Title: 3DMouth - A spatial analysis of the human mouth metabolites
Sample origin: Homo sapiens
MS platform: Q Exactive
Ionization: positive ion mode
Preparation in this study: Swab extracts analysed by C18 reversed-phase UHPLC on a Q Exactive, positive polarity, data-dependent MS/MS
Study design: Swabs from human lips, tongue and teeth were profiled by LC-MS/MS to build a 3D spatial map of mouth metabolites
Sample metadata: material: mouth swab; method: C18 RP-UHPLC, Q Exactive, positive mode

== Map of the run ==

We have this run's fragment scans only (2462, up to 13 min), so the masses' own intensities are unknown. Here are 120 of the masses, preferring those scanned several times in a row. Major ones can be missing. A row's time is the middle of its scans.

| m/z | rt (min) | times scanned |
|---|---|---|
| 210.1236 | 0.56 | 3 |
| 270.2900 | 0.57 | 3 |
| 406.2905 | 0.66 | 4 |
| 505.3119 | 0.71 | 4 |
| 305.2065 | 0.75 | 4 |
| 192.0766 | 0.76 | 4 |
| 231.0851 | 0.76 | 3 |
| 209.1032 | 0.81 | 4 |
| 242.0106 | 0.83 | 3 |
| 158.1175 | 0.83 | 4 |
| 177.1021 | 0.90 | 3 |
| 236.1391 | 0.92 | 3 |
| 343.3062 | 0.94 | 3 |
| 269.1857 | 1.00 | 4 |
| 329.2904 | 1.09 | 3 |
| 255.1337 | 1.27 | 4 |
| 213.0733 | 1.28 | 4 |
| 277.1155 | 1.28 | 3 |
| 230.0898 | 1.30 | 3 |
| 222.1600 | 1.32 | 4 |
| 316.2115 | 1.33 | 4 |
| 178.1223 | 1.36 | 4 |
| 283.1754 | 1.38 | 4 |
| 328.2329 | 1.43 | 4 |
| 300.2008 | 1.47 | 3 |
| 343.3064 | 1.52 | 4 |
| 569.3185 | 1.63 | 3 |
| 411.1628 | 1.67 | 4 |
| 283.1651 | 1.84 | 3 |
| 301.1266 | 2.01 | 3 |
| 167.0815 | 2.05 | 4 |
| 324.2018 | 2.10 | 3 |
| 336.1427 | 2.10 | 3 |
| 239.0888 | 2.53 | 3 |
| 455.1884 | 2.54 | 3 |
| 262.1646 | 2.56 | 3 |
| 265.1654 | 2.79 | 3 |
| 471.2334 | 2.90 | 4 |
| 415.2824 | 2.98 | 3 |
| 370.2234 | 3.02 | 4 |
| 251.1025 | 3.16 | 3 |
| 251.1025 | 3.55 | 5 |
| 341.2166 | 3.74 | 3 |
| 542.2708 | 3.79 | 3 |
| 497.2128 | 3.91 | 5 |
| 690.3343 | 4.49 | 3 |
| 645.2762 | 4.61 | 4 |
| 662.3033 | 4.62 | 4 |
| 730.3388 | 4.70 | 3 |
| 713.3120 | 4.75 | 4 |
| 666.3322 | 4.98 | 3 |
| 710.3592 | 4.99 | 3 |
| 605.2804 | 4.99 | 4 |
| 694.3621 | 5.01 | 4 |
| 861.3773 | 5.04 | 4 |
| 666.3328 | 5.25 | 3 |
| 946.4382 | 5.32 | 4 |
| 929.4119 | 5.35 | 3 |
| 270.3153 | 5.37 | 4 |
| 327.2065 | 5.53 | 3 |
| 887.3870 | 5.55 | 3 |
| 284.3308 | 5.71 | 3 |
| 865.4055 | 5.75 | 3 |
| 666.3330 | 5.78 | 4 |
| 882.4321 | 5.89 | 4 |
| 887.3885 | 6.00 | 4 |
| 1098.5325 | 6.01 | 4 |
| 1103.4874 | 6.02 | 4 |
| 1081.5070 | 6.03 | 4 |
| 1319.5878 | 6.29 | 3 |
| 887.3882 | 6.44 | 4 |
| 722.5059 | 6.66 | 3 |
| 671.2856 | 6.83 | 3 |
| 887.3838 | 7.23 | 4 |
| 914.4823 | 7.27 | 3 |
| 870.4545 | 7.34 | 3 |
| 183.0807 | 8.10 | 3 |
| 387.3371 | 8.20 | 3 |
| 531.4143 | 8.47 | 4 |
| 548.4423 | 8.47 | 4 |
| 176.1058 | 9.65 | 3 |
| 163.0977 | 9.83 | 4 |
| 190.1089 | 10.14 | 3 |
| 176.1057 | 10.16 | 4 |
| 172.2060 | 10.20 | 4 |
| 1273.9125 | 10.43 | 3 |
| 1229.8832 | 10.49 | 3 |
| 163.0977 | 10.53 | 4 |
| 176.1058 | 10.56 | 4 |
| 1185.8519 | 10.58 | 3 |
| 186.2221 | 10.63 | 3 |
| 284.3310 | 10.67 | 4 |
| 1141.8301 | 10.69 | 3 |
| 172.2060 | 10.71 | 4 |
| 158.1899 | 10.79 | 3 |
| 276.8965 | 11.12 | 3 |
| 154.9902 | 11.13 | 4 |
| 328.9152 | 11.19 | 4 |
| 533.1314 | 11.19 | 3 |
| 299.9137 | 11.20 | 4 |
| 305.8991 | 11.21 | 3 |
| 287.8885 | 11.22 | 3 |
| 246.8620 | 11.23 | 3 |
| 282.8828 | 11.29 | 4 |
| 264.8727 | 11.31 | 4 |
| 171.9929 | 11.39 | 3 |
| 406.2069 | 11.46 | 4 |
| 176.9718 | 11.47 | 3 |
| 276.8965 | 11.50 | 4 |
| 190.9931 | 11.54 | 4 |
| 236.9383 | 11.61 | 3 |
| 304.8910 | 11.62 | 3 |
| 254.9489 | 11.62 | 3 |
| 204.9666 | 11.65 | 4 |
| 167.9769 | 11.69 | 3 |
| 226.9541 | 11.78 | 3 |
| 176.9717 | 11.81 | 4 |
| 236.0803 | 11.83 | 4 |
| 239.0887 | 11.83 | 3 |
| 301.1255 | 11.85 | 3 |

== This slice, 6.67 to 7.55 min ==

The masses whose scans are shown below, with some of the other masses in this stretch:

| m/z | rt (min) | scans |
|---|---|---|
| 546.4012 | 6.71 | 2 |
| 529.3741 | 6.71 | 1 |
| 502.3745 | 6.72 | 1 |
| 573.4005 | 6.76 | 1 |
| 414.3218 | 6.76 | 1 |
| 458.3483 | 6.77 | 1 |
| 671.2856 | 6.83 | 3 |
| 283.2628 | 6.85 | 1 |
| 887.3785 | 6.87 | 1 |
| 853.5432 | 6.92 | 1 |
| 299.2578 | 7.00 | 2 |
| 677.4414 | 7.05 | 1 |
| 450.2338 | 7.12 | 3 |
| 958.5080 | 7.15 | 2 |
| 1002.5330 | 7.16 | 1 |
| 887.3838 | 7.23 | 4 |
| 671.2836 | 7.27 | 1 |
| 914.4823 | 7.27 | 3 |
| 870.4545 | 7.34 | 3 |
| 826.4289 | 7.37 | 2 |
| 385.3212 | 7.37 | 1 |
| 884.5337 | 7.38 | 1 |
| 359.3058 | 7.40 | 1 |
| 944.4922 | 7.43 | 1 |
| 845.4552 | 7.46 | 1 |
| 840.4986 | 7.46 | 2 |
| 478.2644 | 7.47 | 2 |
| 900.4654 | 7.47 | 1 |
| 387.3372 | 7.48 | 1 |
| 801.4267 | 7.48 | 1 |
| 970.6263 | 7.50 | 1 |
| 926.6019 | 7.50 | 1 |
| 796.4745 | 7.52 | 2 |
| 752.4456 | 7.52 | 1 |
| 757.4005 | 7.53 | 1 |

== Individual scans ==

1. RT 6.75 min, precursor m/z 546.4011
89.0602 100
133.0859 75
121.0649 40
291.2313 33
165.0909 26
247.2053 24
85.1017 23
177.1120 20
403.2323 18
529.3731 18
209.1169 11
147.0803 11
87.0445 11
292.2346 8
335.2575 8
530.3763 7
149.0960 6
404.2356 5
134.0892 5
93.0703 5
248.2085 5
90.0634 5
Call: [M+NH4]+ of C29H52O8; a weak lead is CCCCCCCCCc1ccc(OCCOCCOCCOCCOCCOCCOCCO)cc1 or something close to it. Confidence 0.52.
Ranked candidates for C29H52O8 [M+NH4]+: 0.22 CCCCCCCCCc1ccc(OCCOCCOCCOCCOCCOCCOCCO)cc1; 0.18 CCCCCCC(C)(C)c1ccc(OCCOCCOCCOCCOCCOCCOCCO)cc1; 0.60 none of these
Annotated peaks: 85.1017 = C6H13+; 87.0445 = C4H7O2+; 93.0703 = C7H9+; 121.0649 = C8H9O+; 147.0803 = C10H11O+; 149.0960 = C10H13O+; 165.0909 = C10H13O2+; 209.1169 = C12H17O3+; 247.2053 = C17H27O+; 291.2313 = C19H31O2+; 403.2323 = C20H35O8+ (loss of C9H21N); 529.3731 = C29H53O8+ (loss of NH3)

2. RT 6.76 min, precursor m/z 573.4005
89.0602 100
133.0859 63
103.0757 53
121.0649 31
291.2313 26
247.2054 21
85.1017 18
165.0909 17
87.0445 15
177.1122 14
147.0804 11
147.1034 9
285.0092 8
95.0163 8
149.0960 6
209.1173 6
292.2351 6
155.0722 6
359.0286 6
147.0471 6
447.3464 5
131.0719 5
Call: [M+H]+ of C31H56O9; a weak lead is CCCCCCCCCc1ccc(OCCOCCOCCOCCOCCOCCOCCOCCO)cc1 or something close to it. Confidence 0.52.
Ranked candidates for C31H56O9 [M+H]+: 0.25 CCCCCCCCCc1ccc(OCCOCCOCCOCCOCCOCCOCCOCCO)cc1; 0.06 CCCCCCC(C)(C)c1ccc(OCCOCCOCCOCCOCCOCCOCCOCCO)cc1; 0.03 CCC(C)CCC(CC)c1ccc(OCCOCCOCCOCCOCCOCCOCCOCCO)cc1; 0.66 none of these
Annotated peaks: 85.1017 = C6H13+; 87.0445 = C4H7O2+; 103.0757 = C5H11O2+; 121.0649 = C8H9O+; 131.0719 = C6H11O3+; 147.0804 = C10H11O+; 147.1034 = C7H15O3+; 149.0960 = C10H13O+; 165.0909 = C10H13O2+; 209.1173 = C12H17O3+; 247.2054 = C17H27O+; 291.2313 = C19H31O2+; 447.3464 = C28H47O4+

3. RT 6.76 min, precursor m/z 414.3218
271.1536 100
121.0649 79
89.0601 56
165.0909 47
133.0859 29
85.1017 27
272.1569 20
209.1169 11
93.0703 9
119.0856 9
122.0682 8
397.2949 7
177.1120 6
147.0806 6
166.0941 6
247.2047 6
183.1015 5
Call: Ion C23H44NO5+, likely [M+NH4]+ of C23H40O5; structure open. Confidence 0.99.
Annotated peaks: 85.1017 = C6H13+; 93.0703 = C7H9+; 119.0856 = C9H11+; 121.0649 = C8H9O+; 147.0806 = C10H11O+; 165.0909 = C10H13O2+; 183.1015 = C10H15O3+; 209.1169 = C12H17O3+; 271.1536 = C14H23O5+ (loss of C9H21N); 397.2949 = C23H41O5+ (loss of NH3)

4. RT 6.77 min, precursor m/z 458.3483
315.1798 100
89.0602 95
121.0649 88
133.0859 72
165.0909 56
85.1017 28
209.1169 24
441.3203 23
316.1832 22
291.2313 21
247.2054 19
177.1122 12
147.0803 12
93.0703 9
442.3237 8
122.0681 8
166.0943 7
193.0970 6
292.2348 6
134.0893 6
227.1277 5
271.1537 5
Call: Ion C25H48NO6+, likely [M+NH4]+ of C25H44O6; structure open. Confidence 0.99.
Ranked candidates for C25H44O6 [M+NH4]+: 0.28 CCCCCCC(C)(C)c1ccc(OCCOCCOCCOCCOCCO)cc1; 0.14 CCCCCCCCCc1ccc(OCCOCCOCCOCCOCCO)cc1; 0.58 none of these
Annotated peaks: 85.1017 = C6H13+; 93.0703 = C7H9+; 121.0649 = C8H9O+; 147.0803 = C10H11O+; 165.0909 = C10H13O2+; 209.1169 = C12H17O3+; 227.1277 = C12H19O4+; 247.2054 = C17H27O+; 271.1537 = C14H23O5+ (loss of C11H25NO); 315.1798 = C16H27O6+ (loss of C9H21N); 441.3203 = C25H45O6+ (loss of NH3)

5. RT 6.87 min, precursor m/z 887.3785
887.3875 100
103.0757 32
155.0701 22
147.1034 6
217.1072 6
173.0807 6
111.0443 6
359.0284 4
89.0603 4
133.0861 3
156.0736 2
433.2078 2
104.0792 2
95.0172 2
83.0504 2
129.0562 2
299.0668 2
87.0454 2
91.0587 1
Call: Low-mass fragments fit 89.0603 C4H9O2+, 87.0454 C4H7O2+, 83.0504 C5H7O+. No formula scored well. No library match.

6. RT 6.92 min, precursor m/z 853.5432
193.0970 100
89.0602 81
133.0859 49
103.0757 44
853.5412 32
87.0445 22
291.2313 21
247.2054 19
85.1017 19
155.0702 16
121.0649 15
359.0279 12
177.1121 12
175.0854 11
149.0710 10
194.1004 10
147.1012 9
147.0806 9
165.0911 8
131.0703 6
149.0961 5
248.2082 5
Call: Low-mass fragments fit 89.0602 C4H9O2+, 87.0445 C4H7O2+, 85.1017 C6H13+. Possible markers: 89.0602 (polyethylene glycol unit). No formula scored well. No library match.

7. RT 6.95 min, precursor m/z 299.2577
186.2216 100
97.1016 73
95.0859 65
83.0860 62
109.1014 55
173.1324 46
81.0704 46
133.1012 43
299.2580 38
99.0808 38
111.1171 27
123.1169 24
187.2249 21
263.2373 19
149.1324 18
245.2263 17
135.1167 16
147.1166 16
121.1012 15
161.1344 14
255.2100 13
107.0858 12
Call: Ion C18H35O3+, likely [M+H]+ of C18H34O3; structure open. Confidence 0.77.
Ranked candidates for C18H34O3 [M+H]+: 0.10 FA 18:1+1O, CCCCCCCCC1OC1CCCCCCCC(=O)O; 0.90 none of these
Annotated peaks: 81.0704 = C6H9+; 83.0860 = C6H11+; 95.0859 = C7H11+; 97.1016 = C7H13+; 99.0808 = C6H11O+; 107.0858 = C8H11+; 109.1014 = C8H13+ (loss of C10H22O3); 111.1171 = C8H15+ (loss of C10H20O3); 121.1012 = C9H13+; 123.1169 = C9H15+ (loss of C9H20O3); 133.1012 = C10H13+; 135.1167 = C10H15+; 147.1166 = C11H15+; 149.1324 = C11H17+; 161.1344 = C12H17+; 245.2263 = C18H29+ (loss of 3 H2O); 263.2373 = C18H31O+ (loss of 2 H2O); 299.2580 = C18H35O3+ (precursor)

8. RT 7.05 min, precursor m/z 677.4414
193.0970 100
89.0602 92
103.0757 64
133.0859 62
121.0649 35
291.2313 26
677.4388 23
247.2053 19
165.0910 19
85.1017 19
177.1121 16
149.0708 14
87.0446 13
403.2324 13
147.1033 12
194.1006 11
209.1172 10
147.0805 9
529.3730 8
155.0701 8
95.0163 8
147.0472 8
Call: Low-mass fragments fit 89.0602 C4H9O2+, 87.0446 C4H7O2+, 85.1017 C6H13+. Possible markers: 89.0602 (polyethylene glycol unit). No formula scored well. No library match.

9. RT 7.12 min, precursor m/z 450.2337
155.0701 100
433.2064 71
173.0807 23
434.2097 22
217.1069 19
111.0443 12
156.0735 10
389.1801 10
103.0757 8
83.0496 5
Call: [M+NH4]+ of C20H32O10, probably 1,4,7,14,17,20-hexaoxacyclohexacosane-8,13,21,26-tetrone, O=C1CCCCC(=O)OCCOCCOC(=O)CCCCC(=O)OCCOCCO1. Confidence 0.74.
Ranked candidates for C20H32O10 [M+NH4]+: 0.74 1,4,7,14,17,20-hexaoxacyclohexacosane-8,13,21,26-tetrone, O=C1CCCCC(=O)OCCOCCOC(=O)CCCCC(=O)OCCOCCO1; 0.26 none of these
Annotated peaks: 83.0496 = C5H7O+; 103.0757 = C5H11O2+; 111.0443 = C6H7O2+; 217.1069 = C10H17O5+; 389.1801 = C18H29O9+ (loss of C2H7NO); 433.2064 = C20H33O10+ (loss of NH3)

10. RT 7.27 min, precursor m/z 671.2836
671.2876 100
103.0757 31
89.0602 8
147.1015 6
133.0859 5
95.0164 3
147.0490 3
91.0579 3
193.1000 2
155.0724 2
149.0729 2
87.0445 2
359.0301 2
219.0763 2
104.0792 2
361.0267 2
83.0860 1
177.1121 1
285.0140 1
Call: Low-mass fragments fit 89.0602 C4H9O2+, 87.0445 C4H7O2+. Possible markers: 89.0602 (polyethylene glycol unit). No formula scored well. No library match.

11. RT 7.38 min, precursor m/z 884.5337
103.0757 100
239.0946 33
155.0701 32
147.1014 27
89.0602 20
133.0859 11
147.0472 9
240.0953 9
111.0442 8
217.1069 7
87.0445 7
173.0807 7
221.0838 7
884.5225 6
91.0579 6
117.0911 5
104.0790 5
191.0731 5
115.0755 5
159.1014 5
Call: Low-mass fragments fit 89.0602 C4H9O2+, 87.0445 C4H7O2+. Possible markers: 89.0602 (polyethylene glycol unit). No formula scored well. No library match.

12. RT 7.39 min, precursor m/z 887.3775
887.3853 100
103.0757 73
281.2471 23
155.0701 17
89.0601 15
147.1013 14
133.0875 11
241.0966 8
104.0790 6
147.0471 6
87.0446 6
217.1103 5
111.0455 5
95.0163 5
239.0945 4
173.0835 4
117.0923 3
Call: Low-mass fragments fit 111.0455 C6H7O2+, 89.0601 C4H9O2+, 87.0446 C4H7O2+. Possible markers: 89.0601 (polyethylene glycol unit). No formula scored well. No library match.

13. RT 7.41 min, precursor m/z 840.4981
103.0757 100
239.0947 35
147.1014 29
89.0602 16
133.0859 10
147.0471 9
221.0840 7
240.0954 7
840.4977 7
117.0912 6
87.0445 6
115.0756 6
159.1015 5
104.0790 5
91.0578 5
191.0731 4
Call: Low-mass fragments fit 89.0602 C4H9O2+, 87.0445 C4H7O2+. Possible markers: 89.0602 (polyethylene glycol unit). No formula scored well. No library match.

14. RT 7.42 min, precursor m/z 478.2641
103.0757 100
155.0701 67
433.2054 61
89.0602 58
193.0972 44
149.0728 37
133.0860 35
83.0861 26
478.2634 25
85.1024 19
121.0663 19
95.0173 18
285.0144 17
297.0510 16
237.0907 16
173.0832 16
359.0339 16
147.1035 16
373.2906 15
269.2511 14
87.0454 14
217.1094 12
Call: Neutral losses: C2H7N to 433.2054. Low-mass fragments fit 89.0602 C4H9O2+, 87.0454 C4H7O2+, 85.1024 C6H13+, 83.0861 C6H11+. Possible markers: 89.0602 (polyethylene glycol unit). No formula scored well. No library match.

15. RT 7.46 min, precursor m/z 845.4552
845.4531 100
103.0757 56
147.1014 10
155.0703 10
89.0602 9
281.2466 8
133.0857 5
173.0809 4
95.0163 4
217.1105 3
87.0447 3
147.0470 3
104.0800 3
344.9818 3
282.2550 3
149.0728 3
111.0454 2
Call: Low-mass fragments fit 89.0602 C4H9O2+, 87.0447 C4H7O2+. Possible markers: 89.0602 (polyethylene glycol unit). No formula scored well. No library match.

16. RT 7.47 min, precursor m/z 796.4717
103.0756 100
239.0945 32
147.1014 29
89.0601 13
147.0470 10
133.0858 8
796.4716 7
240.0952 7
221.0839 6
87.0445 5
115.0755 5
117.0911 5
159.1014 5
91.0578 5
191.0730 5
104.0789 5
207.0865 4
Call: Low-mass fragments fit 89.0601 C4H9O2+, 87.0445 C4H7O2+. No formula scored well. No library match.

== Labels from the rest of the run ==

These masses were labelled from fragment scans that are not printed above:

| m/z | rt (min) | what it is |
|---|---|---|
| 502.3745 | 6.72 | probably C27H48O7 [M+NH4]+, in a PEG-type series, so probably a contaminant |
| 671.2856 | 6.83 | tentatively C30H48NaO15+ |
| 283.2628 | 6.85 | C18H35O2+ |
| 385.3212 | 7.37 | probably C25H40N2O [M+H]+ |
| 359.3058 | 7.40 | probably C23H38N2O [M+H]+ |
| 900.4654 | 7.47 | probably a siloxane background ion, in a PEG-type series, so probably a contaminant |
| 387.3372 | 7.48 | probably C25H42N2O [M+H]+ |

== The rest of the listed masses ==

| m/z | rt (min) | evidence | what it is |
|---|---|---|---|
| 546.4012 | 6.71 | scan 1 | tentatively CCCCCCCCCc1ccc(OCCOCCOCCOCCOCCOCCOCCO)cc1 or an isomer, C29H52O8 [M+NH4]+, usually a lab contaminant |
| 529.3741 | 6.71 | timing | probably [M+H]+ of the molecule that gives 546.4012 (tentatively CCCCCCCCCc1ccc(OCCOCCOCCOCCOCCOCCOCCO)cc1 or an isomer), usually a lab contaminant |
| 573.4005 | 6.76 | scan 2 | tentatively CCCCCCCCCc1ccc(OCCOCCOCCOCCOCCOCCOCCOCCO)cc1 or an isomer, C31H56O9 [M+H]+, usually a lab contaminant |
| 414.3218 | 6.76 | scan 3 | probably C23H40O5 [M+NH4]+, in a PEG-type series, so probably a contaminant |
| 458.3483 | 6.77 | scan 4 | probably C25H44O6 [M+NH4]+, in a PEG-type series, so probably a contaminant |
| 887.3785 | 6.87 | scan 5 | unassigned |
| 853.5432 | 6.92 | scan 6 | unassigned |
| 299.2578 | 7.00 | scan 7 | probably C18H34O3 [M+H]+ |
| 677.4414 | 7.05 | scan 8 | unassigned |
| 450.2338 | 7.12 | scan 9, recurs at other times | likely 1,4,7,14,17,20-hexaoxacyclohexacosane-8,13,21,26-tetrone, C20H32O10 [M+NH4]+, usually a lab contaminant (perhaps background, or a peak's tail) |
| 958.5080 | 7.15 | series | likely a PEG-type polymer or detergent, one of a series with steps of C2H4O |
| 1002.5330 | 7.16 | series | likely a PEG-type polymer or detergent, one of a series with steps of C2H4O |
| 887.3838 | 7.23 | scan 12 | unassigned |
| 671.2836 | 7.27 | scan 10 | unassigned |
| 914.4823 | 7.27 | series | likely a PEG-type polymer or detergent, one of a series with steps of C2H4O |
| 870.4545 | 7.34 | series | likely a PEG-type polymer or detergent, one of a series with steps of C2H4O |
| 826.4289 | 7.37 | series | likely a PEG-type polymer or detergent, one of a series with steps of C2H4O |
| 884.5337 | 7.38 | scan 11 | unassigned |
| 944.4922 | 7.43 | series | likely a PEG-type polymer or detergent, one of a series with steps of C2H4O |
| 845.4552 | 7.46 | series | likely a PEG-type polymer or detergent, one of a series with steps of C2H4O |
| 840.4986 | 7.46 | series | likely a PEG-type polymer or detergent, one of a series with steps of C2H4O |
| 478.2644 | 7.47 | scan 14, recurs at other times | unassigned (perhaps background, or a peak's tail) |
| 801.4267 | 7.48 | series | likely a PEG-type polymer or detergent, one of a series with steps of C2H4O |
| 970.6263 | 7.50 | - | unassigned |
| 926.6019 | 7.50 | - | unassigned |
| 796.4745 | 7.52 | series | likely a PEG-type polymer or detergent, one of a series with steps of C2H4O |
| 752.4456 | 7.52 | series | likely a PEG-type polymer or detergent, one of a series with steps of C2H4O |
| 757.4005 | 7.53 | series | likely a PEG-type polymer or detergent, one of a series with steps of C2H4O |

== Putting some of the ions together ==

- At 6.71 min, 2 masses probably come from one molecule, tentatively CCCCCCCCCc1ccc(OCCOCCOCCOCCOCCOCCOCCO)cc1 or an isomer (C29H52O8), usually a lab contaminant: 546.4012 [M+NH4]+ and 529.3741 [M+H]+.